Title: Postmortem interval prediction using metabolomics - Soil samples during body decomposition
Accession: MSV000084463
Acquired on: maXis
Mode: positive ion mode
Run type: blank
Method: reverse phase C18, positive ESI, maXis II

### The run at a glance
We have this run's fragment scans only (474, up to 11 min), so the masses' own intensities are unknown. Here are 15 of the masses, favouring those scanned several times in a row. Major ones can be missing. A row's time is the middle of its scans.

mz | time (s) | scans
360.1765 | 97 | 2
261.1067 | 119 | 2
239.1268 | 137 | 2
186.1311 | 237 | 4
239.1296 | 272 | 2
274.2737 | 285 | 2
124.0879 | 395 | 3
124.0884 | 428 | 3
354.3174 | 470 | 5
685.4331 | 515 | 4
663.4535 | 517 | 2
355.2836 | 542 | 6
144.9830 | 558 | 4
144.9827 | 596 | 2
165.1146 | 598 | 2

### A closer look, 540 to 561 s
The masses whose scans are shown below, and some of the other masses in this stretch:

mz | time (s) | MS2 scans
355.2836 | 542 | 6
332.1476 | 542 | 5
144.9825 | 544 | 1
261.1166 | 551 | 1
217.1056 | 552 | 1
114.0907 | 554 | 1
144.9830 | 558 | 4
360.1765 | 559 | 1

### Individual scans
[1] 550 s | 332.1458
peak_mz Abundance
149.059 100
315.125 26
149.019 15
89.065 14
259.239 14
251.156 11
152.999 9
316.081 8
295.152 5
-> The ion is C18H22NO5+. This scan alone may not settle the call. Estimated probability 0.94.

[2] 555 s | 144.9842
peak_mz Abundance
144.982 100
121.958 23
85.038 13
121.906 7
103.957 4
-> Reads as inorganic or metal-containing ion. Estimated probability 0.80.

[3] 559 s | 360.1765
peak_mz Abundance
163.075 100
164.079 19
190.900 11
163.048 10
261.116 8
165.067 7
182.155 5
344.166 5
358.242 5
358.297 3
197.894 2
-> Tentatively Di(propylene glycol) dibenzoate, CC(COCC(C)OC(=O)c1ccccc1)OC(=O)c1ccccc1 or a related isomer (C20H22O5, [M+NH4]+). This scan alone may not settle the call. Estimated probability 0.60.
Candidates for C20H22O5 [M+NH4]+, with the chance of each: Di(propylene glycol) dibenzoate, CC(COCC(C)OC(=O)c1ccccc1)OC(=O)c1ccccc1 (26%); 2-(2-benzoyloxypropoxy)propyl benzoate, CC(COC(=O)c1ccccc1)OCC(C)OC(=O)c1ccccc1 (9%); 2-(1-benzoyloxypropan-2-yloxy)propyl benzoate, CC(COC(=O)c1ccccc1)OC(C)COC(=O)c1ccccc1 (8%); 3-(3-benzoyloxypropoxy)propyl benzoate, O=C(OCCCOCCCOC(=O)c1ccccc1)c1ccccc1 (6%); not listed (51%)

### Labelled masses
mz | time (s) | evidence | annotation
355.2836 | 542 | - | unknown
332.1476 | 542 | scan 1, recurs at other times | probably C18H22NO5+ (perhaps background, or a peak's tail)
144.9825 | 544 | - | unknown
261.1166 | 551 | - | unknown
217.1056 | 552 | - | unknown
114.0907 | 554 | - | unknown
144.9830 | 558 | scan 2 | probably an inorganic or metal-containing ion
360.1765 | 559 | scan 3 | tentatively Di(propylene glycol) dibenzoate or an isomer, C20H22O5 [M+NH4]+, usually a lab contaminant